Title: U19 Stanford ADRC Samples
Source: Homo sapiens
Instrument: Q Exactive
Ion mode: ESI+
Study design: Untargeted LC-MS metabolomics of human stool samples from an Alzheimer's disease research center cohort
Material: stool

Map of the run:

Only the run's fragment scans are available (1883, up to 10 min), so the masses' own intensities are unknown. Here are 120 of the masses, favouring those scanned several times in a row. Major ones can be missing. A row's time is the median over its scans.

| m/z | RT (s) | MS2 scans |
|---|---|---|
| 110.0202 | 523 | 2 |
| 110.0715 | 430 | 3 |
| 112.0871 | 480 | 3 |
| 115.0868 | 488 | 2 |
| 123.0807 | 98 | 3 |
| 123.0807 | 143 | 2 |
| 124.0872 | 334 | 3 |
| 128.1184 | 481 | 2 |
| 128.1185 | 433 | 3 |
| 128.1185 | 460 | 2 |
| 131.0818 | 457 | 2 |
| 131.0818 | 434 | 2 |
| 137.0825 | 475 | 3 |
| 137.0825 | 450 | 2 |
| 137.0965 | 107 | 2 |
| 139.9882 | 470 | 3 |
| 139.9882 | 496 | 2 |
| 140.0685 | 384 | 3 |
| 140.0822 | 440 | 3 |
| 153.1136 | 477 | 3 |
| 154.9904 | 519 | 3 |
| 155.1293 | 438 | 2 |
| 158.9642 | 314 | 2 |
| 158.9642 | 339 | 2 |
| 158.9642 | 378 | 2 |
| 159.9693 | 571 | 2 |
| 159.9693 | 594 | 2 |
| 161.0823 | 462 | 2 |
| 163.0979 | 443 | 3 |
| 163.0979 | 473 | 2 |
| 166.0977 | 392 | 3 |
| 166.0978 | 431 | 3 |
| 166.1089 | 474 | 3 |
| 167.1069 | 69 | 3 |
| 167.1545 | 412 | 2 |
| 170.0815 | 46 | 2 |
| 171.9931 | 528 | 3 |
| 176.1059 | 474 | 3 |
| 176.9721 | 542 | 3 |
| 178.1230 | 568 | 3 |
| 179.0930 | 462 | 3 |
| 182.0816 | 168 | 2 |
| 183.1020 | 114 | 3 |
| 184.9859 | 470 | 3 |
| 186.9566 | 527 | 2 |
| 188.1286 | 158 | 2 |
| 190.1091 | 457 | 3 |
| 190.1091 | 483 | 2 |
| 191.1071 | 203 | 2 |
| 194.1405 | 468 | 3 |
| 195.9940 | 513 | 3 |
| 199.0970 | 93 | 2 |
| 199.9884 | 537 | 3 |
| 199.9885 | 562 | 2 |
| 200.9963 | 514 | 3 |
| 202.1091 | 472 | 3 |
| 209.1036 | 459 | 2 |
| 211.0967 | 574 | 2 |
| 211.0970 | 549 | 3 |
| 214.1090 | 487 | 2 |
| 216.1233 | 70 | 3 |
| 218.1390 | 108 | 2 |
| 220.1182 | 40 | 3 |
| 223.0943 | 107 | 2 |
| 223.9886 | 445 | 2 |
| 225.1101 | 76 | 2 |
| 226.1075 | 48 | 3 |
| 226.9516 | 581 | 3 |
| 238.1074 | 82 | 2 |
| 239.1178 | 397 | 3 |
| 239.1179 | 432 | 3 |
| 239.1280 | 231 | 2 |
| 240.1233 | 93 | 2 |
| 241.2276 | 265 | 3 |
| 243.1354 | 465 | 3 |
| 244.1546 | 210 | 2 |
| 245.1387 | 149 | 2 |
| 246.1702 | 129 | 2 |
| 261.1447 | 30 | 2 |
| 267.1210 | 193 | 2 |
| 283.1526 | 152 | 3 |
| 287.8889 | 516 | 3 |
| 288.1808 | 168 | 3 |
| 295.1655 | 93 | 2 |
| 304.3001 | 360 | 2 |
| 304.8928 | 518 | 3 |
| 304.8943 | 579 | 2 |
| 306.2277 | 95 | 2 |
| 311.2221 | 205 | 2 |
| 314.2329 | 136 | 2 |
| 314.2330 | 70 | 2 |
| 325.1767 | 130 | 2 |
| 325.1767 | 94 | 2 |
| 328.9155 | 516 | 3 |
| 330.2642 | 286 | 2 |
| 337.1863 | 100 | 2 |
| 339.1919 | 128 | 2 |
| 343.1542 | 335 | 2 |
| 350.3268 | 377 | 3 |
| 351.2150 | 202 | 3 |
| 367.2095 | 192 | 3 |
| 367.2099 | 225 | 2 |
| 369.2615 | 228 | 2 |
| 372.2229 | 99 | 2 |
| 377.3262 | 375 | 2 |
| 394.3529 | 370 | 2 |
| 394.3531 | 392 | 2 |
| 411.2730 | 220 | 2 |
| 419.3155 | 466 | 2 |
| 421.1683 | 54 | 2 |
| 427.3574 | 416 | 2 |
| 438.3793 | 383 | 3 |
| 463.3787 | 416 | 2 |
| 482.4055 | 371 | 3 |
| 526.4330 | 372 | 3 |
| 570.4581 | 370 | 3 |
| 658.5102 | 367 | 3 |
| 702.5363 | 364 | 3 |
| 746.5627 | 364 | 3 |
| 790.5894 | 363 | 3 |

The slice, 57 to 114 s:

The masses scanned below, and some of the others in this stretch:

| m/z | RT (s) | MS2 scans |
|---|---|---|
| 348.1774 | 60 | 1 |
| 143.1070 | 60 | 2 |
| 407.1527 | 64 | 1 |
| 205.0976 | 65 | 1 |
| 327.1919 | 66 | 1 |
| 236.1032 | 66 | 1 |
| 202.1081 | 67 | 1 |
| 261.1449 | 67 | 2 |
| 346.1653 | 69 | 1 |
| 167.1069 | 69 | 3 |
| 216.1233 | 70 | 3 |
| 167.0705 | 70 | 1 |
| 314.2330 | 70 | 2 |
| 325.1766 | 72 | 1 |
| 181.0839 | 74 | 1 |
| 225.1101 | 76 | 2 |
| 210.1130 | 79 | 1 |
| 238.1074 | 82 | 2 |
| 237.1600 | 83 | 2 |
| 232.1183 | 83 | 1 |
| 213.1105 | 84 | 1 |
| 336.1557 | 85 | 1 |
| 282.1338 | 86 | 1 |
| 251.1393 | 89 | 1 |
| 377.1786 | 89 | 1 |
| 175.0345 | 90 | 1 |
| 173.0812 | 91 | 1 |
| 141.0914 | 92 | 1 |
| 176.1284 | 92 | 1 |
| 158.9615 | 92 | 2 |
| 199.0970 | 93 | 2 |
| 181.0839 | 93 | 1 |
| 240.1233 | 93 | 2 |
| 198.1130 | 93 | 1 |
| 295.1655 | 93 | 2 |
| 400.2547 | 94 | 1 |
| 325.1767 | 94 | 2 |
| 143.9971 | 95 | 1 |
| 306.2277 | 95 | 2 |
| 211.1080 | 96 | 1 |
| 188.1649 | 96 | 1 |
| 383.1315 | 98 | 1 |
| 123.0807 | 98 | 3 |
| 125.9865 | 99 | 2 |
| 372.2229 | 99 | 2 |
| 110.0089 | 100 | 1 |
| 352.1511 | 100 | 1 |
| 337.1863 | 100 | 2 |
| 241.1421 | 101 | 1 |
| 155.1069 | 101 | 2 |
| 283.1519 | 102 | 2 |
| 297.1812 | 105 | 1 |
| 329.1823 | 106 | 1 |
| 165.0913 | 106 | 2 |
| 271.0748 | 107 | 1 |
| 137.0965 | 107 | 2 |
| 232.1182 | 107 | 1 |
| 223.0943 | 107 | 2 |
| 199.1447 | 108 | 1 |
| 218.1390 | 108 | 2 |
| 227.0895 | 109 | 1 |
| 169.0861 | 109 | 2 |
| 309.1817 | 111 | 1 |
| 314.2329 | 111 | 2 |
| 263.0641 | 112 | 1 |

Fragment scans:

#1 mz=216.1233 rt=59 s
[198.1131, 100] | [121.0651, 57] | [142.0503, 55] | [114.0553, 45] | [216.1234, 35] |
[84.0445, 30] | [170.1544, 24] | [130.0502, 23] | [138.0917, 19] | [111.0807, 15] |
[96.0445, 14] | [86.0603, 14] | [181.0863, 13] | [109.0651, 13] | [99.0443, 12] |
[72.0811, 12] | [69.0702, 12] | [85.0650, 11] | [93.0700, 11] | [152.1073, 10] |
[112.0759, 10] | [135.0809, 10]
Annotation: Ion C10H18NO4+, likely [M+H]+ of C10H17NO4; structure open.
Chance of each structure for C10H17NO4 [M+H]+: CC(C)(O)CCN1C(=O)CCC1C(=O)O, p=42% | other, p=58%
Annotated peaks: m/z 216.1234 C10H18NO4+ precursor | m/z 198.1131 C10H16NO3+ loss of H2O | m/z 181.0863 C10H13O3+ loss of H2O + NH3 | m/z 152.1073 C9H14NO+ loss of CH2O2 + H2O | m/z 142.0503 C6H8NO3+ loss of C4H10O | m/z 138.0917 C8H12NO+ loss of C2H6O3 | m/z 135.0809 C9H11O+ | m/z 130.0502 C5H8NO3+ loss of C5H10O | m/z 121.0651 C8H9O+ | m/z 114.0553 C5H8NO2+ | m/z 112.0759 C6H10NO+ | m/z 111.0807 C7H11O+ | m/z 109.0651 C7H9O+ | m/z 99.0443 C5H7O2+ | m/z 96.0445 C5H6NO+ | m/z 93.0700 C7H9+ | m/z 86.0603 C4H8NO+ | m/z 85.0650 C5H9O+ | m/z 84.0445 C4H6NO+ | m/z 72.0811 C4H10N+ | m/z 69.0702 C5H9+

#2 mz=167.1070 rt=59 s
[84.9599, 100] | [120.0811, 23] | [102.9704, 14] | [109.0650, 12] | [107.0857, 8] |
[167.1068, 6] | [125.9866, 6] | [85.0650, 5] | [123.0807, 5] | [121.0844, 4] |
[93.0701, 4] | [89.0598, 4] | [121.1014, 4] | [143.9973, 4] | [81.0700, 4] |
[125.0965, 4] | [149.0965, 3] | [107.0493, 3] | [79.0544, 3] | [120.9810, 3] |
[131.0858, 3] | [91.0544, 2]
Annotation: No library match. Formula: undetermined. Fragments with one fitting formula: 120.0811 C8H10N+, 109.0650 C7H9O+, 107.0857 C8H11+, 85.0650 C5H9O+.

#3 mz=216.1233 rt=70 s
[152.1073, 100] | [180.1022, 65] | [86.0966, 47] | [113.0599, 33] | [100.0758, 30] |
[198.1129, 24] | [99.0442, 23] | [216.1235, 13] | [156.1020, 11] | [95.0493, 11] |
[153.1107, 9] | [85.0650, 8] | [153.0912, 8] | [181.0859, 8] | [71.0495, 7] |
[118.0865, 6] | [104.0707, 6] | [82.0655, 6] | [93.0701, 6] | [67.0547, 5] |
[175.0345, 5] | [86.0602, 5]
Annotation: Composition C10H18NO4+; not identified further.
Annotated peaks: m/z 216.1235 C10H18NO4+ precursor | m/z 198.1129 C10H16NO3+ loss of H2O | m/z 181.0859 C10H13O3+ loss of H2O + NH3 | m/z 180.1022 C10H14NO2+ loss of 2 H2O | m/z 156.1020 C8H14NO2+ loss of C2H4O2 | m/z 153.0912 C9H13O2+ loss of CH5NO2 | m/z 152.1073 C9H14NO+ loss of CH2O2 + H2O | m/z 118.0865 C5H12NO2+ loss of C5H6O2 | m/z 113.0599 C6H9O2+ | m/z 104.0707 C4H10NO2+ | m/z 100.0758 C5H10NO+ | m/z 99.0442 C5H7O2+ | m/z 95.0493 C6H7O+ | m/z 93.0701 C7H9+ | m/z 86.0966 C5H12N+ | m/z 86.0602 C4H8NO+ | m/z 85.0650 C5H9O+ | m/z 82.0655 C5H8N+ | m/z 71.0495 C4H7O+ | m/z 67.0547 C5H7+

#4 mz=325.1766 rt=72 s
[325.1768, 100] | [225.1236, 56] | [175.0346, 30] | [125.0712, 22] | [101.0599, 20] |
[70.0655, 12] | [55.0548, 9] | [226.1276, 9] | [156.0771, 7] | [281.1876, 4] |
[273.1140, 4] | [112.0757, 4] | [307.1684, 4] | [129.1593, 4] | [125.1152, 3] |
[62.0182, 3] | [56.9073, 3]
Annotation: Ion formula probably C16H25N2O5+. This ion alone may not settle the call.
Annotated peaks: m/z 325.1768 C16H25N2O5+ precursor | m/z 281.1876 C15H25N2O3+ loss of CO2 | m/z 225.1236 C11H17N2O3+ | m/z 175.0346 C5H7N2O5+ | m/z 125.0712 C6H9N2O+ | m/z 112.0757 C6H10NO+ | m/z 101.0599 C5H9O2+ | m/z 70.0655 C4H8N+ | m/z 55.0548 C4H7+

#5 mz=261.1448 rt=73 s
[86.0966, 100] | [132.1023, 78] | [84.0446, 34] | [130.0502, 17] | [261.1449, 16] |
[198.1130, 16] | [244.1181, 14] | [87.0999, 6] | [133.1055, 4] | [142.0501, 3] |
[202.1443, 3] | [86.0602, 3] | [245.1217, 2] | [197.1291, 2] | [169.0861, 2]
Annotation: gamma-Glutamylleucine, C11H20N2O5, [M+H]+, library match (level 2). SMILES CC(C)CC(NC(=O)CCC(N)C(=O)O)C(=O)O Stereochemistry is not determined. Belongs to Organic acids and derivatives / Carboxylic acids and derivatives.
Annotated peaks: m/z 261.1449 C11H21N2O5+ precursor | m/z 244.1181 C11H18NO5+ loss of NH3 | m/z 198.1130 C10H16NO3+ loss of CH5NO2 | m/z 169.0861 C9H13O3+ loss of C2H8N2O2 | m/z 142.0501 C6H8NO3+ | m/z 132.1023 C6H14NO2+ | m/z 130.0502 C5H8NO3+ | m/z 86.0966 C5H12N+ | m/z 86.0602 C4H8NO+ | m/z 84.0446 C4H6NO+

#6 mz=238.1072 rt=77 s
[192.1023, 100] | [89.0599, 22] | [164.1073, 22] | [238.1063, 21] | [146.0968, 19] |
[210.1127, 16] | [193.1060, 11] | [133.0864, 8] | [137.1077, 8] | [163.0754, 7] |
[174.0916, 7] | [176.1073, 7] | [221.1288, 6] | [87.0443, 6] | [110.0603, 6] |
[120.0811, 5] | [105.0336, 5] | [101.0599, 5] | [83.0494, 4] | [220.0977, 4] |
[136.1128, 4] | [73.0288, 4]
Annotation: Ion C12H16NO4+, likely [M+H]+ of C12H15NO4; structure open.
Chance of each structure for C12H15NO4 [M+H]+: CC1OC(=O)Cn2c(C=O)ccc2C(O)C1C, p=5% | Cc1ccc(C=O)n1CCCCC(=O)C(=O)O (in silico), p=5% | CC1OC(=O)C(n2c(C=O)ccc2CO)C1C, p=4% | other, p=86%
Annotated peaks: m/z 238.1063 C12H16NO4+ precursor | m/z 210.1127 C11H16NO3+ loss of CO | m/z 192.1023 C11H14NO2+ loss of CH2O2 | m/z 176.1073 C11H14NO+ loss of CH2O3 | m/z 174.0916 C11H12NO+ loss of CH2O2 + H2O | m/z 164.1073 C10H14NO+ loss of C2H2O3 | m/z 163.0754 C10H11O2+ loss of C2H5NO2 | m/z 146.0968 C10H12N+ loss of C2H4O4 | m/z 133.0864 C6H13O3+ | m/z 120.0811 C8H10N+ | m/z 110.0603 C6H8NO+ | m/z 105.0336 C7H5O+ | m/z 101.0599 C5H9O2+ | m/z 89.0599 C4H9O2+ | m/z 87.0443 C4H7O2+

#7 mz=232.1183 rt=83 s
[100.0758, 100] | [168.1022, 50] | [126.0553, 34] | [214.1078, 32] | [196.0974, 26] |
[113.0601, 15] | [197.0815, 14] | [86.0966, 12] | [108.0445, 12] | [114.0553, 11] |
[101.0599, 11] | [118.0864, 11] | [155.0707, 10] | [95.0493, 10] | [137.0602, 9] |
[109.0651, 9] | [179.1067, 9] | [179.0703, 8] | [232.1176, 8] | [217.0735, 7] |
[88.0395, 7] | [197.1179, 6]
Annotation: Composition C10H18NO5+; not identified further. This scan alone may not settle the call.
Annotated peaks: m/z 232.1176 C10H18NO5+ precursor | m/z 214.1078 C10H16NO4+ loss of H2O | m/z 197.0815 C10H13O4+ loss of H2O + NH3 | m/z 196.0974 C10H14NO3+ loss of 2 H2O | m/z 179.0703 C10H11O3+ loss of 2 H2O + NH3 | m/z 168.1022 C9H14NO2+ loss of CH2O2 + H2O | m/z 155.0707 C8H11O3+ loss of C2H7NO2 | m/z 137.0602 C8H9O2+ | m/z 126.0553 C6H8NO2+ | m/z 118.0864 C5H12NO2+ | m/z 114.0553 C5H8NO2+ | m/z 113.0601 C6H9O2+ | m/z 109.0651 C7H9O+ | m/z 108.0445 C6H6NO+ | m/z 101.0599 C5H9O2+ | m/z 100.0758 C5H10NO+ | m/z 95.0493 C6H7O+ | m/z 88.0395 C3H6NO2+ | m/z 86.0966 C5H12N+

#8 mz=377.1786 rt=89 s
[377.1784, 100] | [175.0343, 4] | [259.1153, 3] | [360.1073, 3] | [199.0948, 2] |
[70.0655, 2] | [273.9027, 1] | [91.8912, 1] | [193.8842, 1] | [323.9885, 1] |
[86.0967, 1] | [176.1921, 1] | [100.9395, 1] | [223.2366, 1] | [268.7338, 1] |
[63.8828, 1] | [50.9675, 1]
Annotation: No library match. Formula: undetermined. Fragments with one fitting formula: 86.0967 C5H12N+, 70.0655 C4H8N+.

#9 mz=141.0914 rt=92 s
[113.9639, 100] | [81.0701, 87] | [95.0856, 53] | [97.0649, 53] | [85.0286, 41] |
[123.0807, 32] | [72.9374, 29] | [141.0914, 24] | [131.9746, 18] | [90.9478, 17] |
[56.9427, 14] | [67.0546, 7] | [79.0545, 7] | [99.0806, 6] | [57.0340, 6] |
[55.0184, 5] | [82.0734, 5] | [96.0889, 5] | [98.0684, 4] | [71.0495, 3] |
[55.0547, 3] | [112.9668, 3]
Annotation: Composition C8H13O2+; not identified further.
Annotated peaks: m/z 141.0914 C8H13O2+ precursor | m/z 123.0807 C8H11O+ loss of H2O | m/z 99.0806 C6H11O+ loss of C2H2O | m/z 97.0649 C6H9O+ loss of C2H4O | m/z 95.0856 C7H11+ loss of CH2O2 | m/z 85.0286 C4H5O2+ loss of C4H8 | m/z 81.0701 C6H9+ loss of C2H4O2 | m/z 79.0545 C6H7+ loss of C2H6O2 | m/z 67.0546 C5H7+ loss of C3H6O2 | m/z 57.0340 C3H5O+ loss of C5H8O | m/z 55.0184 C3H3O+ loss of C5H10O

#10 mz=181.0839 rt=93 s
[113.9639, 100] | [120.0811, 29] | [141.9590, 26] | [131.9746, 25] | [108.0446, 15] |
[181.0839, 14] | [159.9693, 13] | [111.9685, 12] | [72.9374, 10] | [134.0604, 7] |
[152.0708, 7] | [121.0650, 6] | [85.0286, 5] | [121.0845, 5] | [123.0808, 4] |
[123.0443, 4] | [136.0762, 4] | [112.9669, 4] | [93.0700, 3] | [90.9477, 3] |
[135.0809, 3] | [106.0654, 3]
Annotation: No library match. Formula: undetermined. Fragments with one fitting formula: 152.0708 C8H10NO2+, 108.0446 C6H6NO+, 85.0286 C4H5O2+.

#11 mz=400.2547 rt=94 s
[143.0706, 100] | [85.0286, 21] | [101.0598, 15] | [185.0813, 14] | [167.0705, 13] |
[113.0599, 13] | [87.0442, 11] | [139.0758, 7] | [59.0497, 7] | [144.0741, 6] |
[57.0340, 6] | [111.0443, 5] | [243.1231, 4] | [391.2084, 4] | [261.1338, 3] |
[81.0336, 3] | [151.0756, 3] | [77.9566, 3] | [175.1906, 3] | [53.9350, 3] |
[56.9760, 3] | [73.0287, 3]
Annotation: Ion formula probably C17H38NO9+.
Annotated peaks: m/z 185.0813 C9H13O4+ | m/z 167.0705 C9H11O3+ | m/z 143.0706 C7H11O3+ | m/z 139.0758 C8H11O2+ | m/z 113.0599 C6H9O2+ | m/z 111.0443 C6H7O2+ | m/z 101.0598 C5H9O2+ | m/z 87.0442 C4H7O2+ | m/z 85.0286 C4H5O2+ | m/z 59.0497 C3H7O+ | m/z 57.0340 C3H5O+

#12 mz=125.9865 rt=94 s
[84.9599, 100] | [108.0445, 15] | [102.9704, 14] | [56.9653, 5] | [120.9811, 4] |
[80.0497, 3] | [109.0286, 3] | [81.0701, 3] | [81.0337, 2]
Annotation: Reads as calcium adduct ion (CaC3H4NO2+).

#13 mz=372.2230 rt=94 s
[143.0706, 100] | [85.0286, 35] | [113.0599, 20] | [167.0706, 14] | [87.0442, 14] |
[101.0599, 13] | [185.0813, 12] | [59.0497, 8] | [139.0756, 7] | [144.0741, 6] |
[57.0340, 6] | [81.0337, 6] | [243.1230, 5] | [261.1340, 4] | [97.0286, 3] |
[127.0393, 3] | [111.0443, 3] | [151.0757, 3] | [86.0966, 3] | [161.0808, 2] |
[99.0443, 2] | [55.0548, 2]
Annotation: Ion formula probably C15H34NO9+.
Chance of each structure for C15H30O9 [M+NH4]+: CC(O)COCC1OC(O)C(OCC(C)O)C(OCC(C)O)C1O, p=14% | other, p=86%
Annotated peaks: m/z 243.1230 C12H19O5+ | m/z 185.0813 C9H13O4+ | m/z 167.0706 C9H11O3+ | m/z 143.0706 C7H11O3+ | m/z 139.0756 C8H11O2+ | m/z 113.0599 C6H9O2+ | m/z 101.0599 C5H9O2+ | m/z 87.0442 C4H7O2+ | m/z 85.0286 C4H5O2+ | m/z 81.0337 C5H5O+ | m/z 59.0497 C3H7O+ | m/z 57.0340 C3H5O+

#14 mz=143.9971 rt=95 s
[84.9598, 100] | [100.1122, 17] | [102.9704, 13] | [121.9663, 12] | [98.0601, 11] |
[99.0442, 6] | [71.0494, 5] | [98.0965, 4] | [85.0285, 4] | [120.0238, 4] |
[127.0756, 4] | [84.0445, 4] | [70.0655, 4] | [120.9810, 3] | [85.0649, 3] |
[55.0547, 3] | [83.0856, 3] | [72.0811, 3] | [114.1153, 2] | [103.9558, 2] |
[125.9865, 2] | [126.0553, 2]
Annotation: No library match. Formula: undetermined.

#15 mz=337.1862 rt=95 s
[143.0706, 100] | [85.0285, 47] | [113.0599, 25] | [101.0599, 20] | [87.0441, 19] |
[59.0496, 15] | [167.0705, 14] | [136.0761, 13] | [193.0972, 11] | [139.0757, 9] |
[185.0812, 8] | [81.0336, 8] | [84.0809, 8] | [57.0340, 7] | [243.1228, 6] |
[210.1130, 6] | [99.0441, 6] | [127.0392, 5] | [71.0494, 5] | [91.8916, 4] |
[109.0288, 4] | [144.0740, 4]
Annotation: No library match. Formula candidates: C15H29O8+, score 0.50. If right, neutral C15H28O8, [M+H]+. Under C15H29O8+: peaks explained: 243.1228 C12H19O5+, 185.0812 C9H13O4+, 167.0705 C9H11O3+, 143.0706 C7H11O3+, 139.0757 C8H11O2+, 127.0392 C6H7O3+, 113.0599 C6H9O2+, 109.0288 C6H5O2+, 101.0599 C5H9O2+, 99.0441 C5H7O2+, 87.0441 C4H7O2+, 85.0285 C4H5O2+, 81.0336 C5H5O+, 71.0494 C4H7O+, 59.0496 C3H7O+, 57.0340 C3H5O+.

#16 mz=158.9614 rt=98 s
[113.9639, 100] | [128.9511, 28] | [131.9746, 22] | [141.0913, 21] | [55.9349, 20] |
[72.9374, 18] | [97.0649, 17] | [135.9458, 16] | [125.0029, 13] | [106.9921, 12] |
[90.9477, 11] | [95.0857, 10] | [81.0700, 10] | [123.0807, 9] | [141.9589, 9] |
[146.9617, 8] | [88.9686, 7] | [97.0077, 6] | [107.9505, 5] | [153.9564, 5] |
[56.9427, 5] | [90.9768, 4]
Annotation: Reads as salt cluster ion.

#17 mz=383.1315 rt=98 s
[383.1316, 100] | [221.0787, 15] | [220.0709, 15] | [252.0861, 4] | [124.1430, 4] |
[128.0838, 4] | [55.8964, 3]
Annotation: Ion formula probably C16H24NaO9+.
Annotated peaks: m/z 383.1316 C16H24NaO9+ precursor | m/z 221.0787 C10H14NaO4+ | m/z 220.0709 C10H13NaO4+•

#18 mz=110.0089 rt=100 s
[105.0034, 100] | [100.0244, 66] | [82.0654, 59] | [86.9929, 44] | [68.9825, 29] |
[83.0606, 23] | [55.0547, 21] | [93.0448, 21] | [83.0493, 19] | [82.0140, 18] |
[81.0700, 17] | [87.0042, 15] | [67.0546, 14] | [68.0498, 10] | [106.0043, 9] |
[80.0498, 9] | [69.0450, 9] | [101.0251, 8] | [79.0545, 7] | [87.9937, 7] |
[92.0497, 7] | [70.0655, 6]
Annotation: Reads as magnesium adduct ion (MgC3H4NO2+).

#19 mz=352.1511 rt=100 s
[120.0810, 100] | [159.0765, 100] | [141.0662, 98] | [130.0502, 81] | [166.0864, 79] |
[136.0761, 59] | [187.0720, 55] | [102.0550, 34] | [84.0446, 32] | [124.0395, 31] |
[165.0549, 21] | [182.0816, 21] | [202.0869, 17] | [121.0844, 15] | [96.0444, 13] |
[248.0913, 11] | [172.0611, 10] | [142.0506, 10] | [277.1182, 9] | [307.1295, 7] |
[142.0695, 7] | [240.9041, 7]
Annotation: [M+H]+ of C16H21N3O6; a weak lead is Gly-Glu-Phe, NCC(=O)NC(CCC(=O)O)C(=O)NC(Cc1ccccc1)C(=O)O or something close to it. Likely class: Carboxylic acids and derivatives.
Annotated peaks: m/z 307.1295 C15H19N2O5+ loss of CH3NO | m/z 277.1182 C14H17N2O4+ loss of C2H5NO2 | m/z 248.0913 C13H14NO4+ | m/z 202.0869 C12H12NO2+ | m/z 187.0720 C7H11N2O4+ | m/z 182.0816 C9H12NO3+ | m/z 172.0611 C7H10NO4+ | m/z 166.0864 C9H12NO2+ | m/z 165.0549 C9H9O3+ | m/z 159.0765 C6H11N2O3+ | m/z 142.0506 C6H8NO3+ | m/z 141.0662 C6H9N2O2+ | m/z 136.0761 C8H10NO+ | m/z 130.0502 C5H8NO3+ | m/z 124.0395 C6H6NO2+ | m/z 120.0810 C8H10N+ | m/z 102.0550 C4H8NO2+ | m/z 96.0444 C5H6NO+ | m/z 84.0446 C4H6NO+

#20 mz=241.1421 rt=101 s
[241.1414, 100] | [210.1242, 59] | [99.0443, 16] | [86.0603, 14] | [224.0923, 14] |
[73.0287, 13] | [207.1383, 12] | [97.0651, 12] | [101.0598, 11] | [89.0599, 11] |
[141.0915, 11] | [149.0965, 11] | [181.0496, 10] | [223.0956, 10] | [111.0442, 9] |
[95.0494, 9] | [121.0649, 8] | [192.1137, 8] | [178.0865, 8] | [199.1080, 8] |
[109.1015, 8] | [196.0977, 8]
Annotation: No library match. Formula: undetermined. Fragments with one fitting formula: 149.0965 C10H13O+, 141.0915 C8H13O2+, 121.0649 C8H9O+, 111.0442 C6H7O2+, 109.1015 C8H13+, 101.0598 C5H9O2+, 99.0443 C5H7O2+, 97.0651 C6H9O+, 95.0494 C6H7O+, 89.0599 C4H9O2+, 73.0287 C3H5O2+.

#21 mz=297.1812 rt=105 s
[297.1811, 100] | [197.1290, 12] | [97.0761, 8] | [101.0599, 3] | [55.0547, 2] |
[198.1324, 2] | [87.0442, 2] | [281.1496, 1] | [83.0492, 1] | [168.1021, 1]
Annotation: Ion formula probably C15H25N2O4+.
Annotated peaks: m/z 297.1811 C15H25N2O4+ precursor | m/z 281.1496 C14H21N2O4+ loss of CH4 | m/z 197.1290 C10H17N2O2+ | m/z 168.1021 C9H14NO2+ | m/z 101.0599 C5H9O2+ | m/z 97.0761 C5H9N2+ | m/z 87.0442 C4H7O2+ | m/z 83.0492 C5H7O+ | m/z 55.0547 C4H7+

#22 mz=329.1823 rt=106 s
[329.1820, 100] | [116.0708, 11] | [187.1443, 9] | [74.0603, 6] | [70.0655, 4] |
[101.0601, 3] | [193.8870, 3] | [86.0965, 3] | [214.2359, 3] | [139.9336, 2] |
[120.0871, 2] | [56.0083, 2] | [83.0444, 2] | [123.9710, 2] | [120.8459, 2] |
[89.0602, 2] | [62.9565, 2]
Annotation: Ion formula probably C14H25N4O5+.
Chance of each structure for C14H24N4O5 [M+H]+: CC(N)C(=O)NC(C)C(=O)NC(C)C(=O)N1CCCC1C(=O)O, p=35% | other, p=65%
Annotated peaks: m/z 329.1820 C14H25N4O5+ precursor | m/z 187.1443 C9H19N2O2+ | m/z 116.0708 C5H10NO2+ | m/z 101.0601 C5H9O2+ | m/z 89.0602 C4H9O2+ | m/z 86.0965 C5H12N+ | m/z 74.0603 C3H8NO+ | m/z 70.0655 C4H8N+

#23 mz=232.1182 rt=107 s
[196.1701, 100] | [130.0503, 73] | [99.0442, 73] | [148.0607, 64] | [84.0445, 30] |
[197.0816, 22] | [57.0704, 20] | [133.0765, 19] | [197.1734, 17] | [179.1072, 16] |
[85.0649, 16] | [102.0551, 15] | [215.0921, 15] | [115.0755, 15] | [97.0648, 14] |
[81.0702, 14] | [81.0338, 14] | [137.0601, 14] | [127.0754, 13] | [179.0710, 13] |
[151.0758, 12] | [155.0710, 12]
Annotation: Ion formula probably C10H18NO5+.
Chance of each structure for C10H17NO5 [M+H]+: CC(C)CC(=O)NC(CCC(=O)O)C(=O)O, p=12% | 2-(2-methylbutanoylamino)pentanedioic acid, CCC(C)C(=O)NC(CCC(=O)O)C(=O)O, p=9% | Glu-C5:0, CCCCC(=O)NC(CCC(=O)O)C(=O)O (in silico), p=5% | other, p=74%
Annotated peaks: m/z 215.0921 C10H15O5+ loss of NH3 | m/z 197.0816 C10H13O4+ loss of H2O + NH3 | m/z 179.0710 C10H11O3+ loss of 2 H2O + NH3 | m/z 155.0710 C8H11O3+ loss of C2H7NO2 | m/z 151.0758 C9H11O2+ | m/z 148.0607 C5H10NO4+ loss of C5H8O | m/z 137.0601 C8H9O2+ | m/z 130.0503 C5H8NO3+ | m/z 127.0754 C7H11O2+ | m/z 115.0755 C6H11O2+ | m/z 102.0551 C4H8NO2+ | m/z 99.0442 C5H7O2+ | m/z 97.0648 C6H9O+ | m/z 85.0649 C5H9O+ | m/z 84.0445 C4H6NO+ | m/z 81.0702 C6H9+ | m/z 81.0338 C5H5O+ | m/z 57.0704 C4H9+

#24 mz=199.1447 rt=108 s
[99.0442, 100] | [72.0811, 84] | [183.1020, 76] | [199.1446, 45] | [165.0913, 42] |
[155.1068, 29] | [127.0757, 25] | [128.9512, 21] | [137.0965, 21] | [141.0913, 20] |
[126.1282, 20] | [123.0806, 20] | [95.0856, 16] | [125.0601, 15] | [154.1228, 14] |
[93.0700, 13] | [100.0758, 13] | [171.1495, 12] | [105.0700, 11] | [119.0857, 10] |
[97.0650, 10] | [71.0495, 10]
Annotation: Ion formula probably C10H19N2O2+. This ion alone may not settle the call.
Annotated peaks: m/z 199.1446 C10H19N2O2+ precursor | m/z 171.1495 C9H19N2O+ loss of CO | m/z 155.1068 C9H15O2+ loss of CH4N2 | m/z 154.1228 C9H16NO+ loss of CH3NO | m/z 141.0913 C8H13O2+ loss of C2H6N2 | m/z 137.0965 C9H13O+ loss of CH6N2O | m/z 127.0757 C7H11O2+ loss of C3H8N2 | m/z 126.1282 C8H16N+ loss of C2H3NO2 | m/z 125.0601 C7H9O2+ loss of C3H10N2 | m/z 123.0806 C8H11O+ loss of C2H8N2O | m/z 119.0857 C9H11+ | m/z 105.0700 C8H9+ | m/z 100.0758 C5H10NO+ loss of C5H9NO | m/z 99.0442 C5H7O2+ | m/z 97.0650 C6H9O+ | m/z 95.0856 C7H11+ | m/z 93.0700 C7H9+ | m/z 72.0811 C4H10N+ | m/z 71.0495 C4H7O+

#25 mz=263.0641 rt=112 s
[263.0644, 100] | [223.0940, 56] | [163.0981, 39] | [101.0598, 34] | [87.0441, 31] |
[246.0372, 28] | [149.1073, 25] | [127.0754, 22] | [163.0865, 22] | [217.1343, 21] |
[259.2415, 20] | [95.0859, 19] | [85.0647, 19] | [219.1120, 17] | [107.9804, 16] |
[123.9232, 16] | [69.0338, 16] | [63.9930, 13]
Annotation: Composition C10H12N2NaO5+; not identified further. This ion alone may not settle the call.

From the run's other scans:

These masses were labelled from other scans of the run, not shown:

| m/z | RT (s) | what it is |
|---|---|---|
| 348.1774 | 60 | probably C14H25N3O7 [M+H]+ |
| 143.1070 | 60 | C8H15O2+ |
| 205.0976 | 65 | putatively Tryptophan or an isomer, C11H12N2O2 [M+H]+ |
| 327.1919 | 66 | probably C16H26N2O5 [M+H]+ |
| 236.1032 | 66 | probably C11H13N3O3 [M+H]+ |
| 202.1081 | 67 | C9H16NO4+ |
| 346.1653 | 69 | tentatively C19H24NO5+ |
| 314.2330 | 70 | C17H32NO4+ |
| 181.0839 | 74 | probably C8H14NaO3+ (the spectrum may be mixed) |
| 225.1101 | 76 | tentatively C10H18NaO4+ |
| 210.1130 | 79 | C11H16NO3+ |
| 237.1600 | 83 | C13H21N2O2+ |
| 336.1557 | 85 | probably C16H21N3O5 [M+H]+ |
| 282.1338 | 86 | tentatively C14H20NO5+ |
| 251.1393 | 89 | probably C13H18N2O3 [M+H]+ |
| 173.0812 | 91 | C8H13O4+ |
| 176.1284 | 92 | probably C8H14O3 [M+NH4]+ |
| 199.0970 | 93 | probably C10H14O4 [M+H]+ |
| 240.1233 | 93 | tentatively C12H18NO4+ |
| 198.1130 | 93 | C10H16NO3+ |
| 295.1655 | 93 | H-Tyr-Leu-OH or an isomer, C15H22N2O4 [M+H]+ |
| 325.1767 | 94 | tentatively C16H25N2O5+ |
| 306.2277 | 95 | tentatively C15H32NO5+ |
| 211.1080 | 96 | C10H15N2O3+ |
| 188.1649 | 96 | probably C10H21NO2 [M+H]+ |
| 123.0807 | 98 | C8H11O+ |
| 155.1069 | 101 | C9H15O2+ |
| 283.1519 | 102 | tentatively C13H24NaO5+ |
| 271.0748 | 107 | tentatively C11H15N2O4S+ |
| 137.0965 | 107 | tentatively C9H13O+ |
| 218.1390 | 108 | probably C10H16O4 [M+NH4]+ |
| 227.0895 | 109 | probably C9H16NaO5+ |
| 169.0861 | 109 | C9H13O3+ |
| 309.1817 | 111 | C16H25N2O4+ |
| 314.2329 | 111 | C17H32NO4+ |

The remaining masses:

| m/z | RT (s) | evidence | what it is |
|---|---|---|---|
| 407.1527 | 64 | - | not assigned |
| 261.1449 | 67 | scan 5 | putatively gamma-Glutamylleucine or an isomer, C11H20N2O5 [M+H]+ |
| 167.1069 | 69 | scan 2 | not assigned |
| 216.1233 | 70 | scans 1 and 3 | probably C10H17NO4 [M+H]+ |
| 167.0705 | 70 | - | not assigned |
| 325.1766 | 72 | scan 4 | tentatively C16H25N2O5+ |
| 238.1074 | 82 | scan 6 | probably C12H15NO4 [M+H]+ |
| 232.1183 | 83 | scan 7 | probably C10H18NO5+ |
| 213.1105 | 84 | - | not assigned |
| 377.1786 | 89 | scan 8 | not assigned |
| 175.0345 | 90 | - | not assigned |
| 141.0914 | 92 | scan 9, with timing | probably [M+H-H2O]+ of the molecule that gives 176.1284 (C8H14O3) |
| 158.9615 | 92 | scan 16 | probably a salt cluster ion |
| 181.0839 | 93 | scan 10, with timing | probably [M+Na]+ of the molecule that gives 176.1284 (C8H14O3) |
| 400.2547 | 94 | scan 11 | tentatively C17H38NO9+ |
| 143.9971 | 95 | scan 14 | not assigned |
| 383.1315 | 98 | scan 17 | tentatively C16H24NaO9+ |
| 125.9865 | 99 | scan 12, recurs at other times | probably a calcium adduct ion (perhaps background, or a peak's tail) |
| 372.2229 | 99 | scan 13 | tentatively C15H34NO9+ |
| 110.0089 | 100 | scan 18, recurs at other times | probably a magnesium adduct ion (perhaps background, or a peak's tail) |
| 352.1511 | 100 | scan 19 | tentatively Gly-Glu-Phe or an isomer, C16H21N3O6 [M+H]+ |
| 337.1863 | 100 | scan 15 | not assigned |
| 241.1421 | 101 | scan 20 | not assigned |
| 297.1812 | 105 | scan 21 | tentatively C15H25N2O4+ |
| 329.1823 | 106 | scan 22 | tentatively C14H25N4O5+ |
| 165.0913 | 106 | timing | probably [M+H-2H2O]+ of the molecule that gives 218.1390 (C10H16O4) |
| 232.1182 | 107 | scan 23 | tentatively C10H18NO5+ |
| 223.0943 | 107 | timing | probably [M+Na]+ of the molecule that gives 218.1390 (C10H16O4) |
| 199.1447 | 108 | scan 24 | tentatively C10H19N2O2+ |
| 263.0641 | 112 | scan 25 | probably C10H12N2NaO5+ |

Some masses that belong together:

- At 92 s, 3 masses probably come from one molecule, C8H14O3: 176.1284 [M+NH4]+, 181.0839 [M+Na]+ and 141.0914 [M+H-H2O]+.
- At 108 s, 3 masses probably come from one molecule, C10H16O4: 218.1390 [M+NH4]+, 223.0943 [M+Na]+ and 165.0913 [M+H-2H2O]+.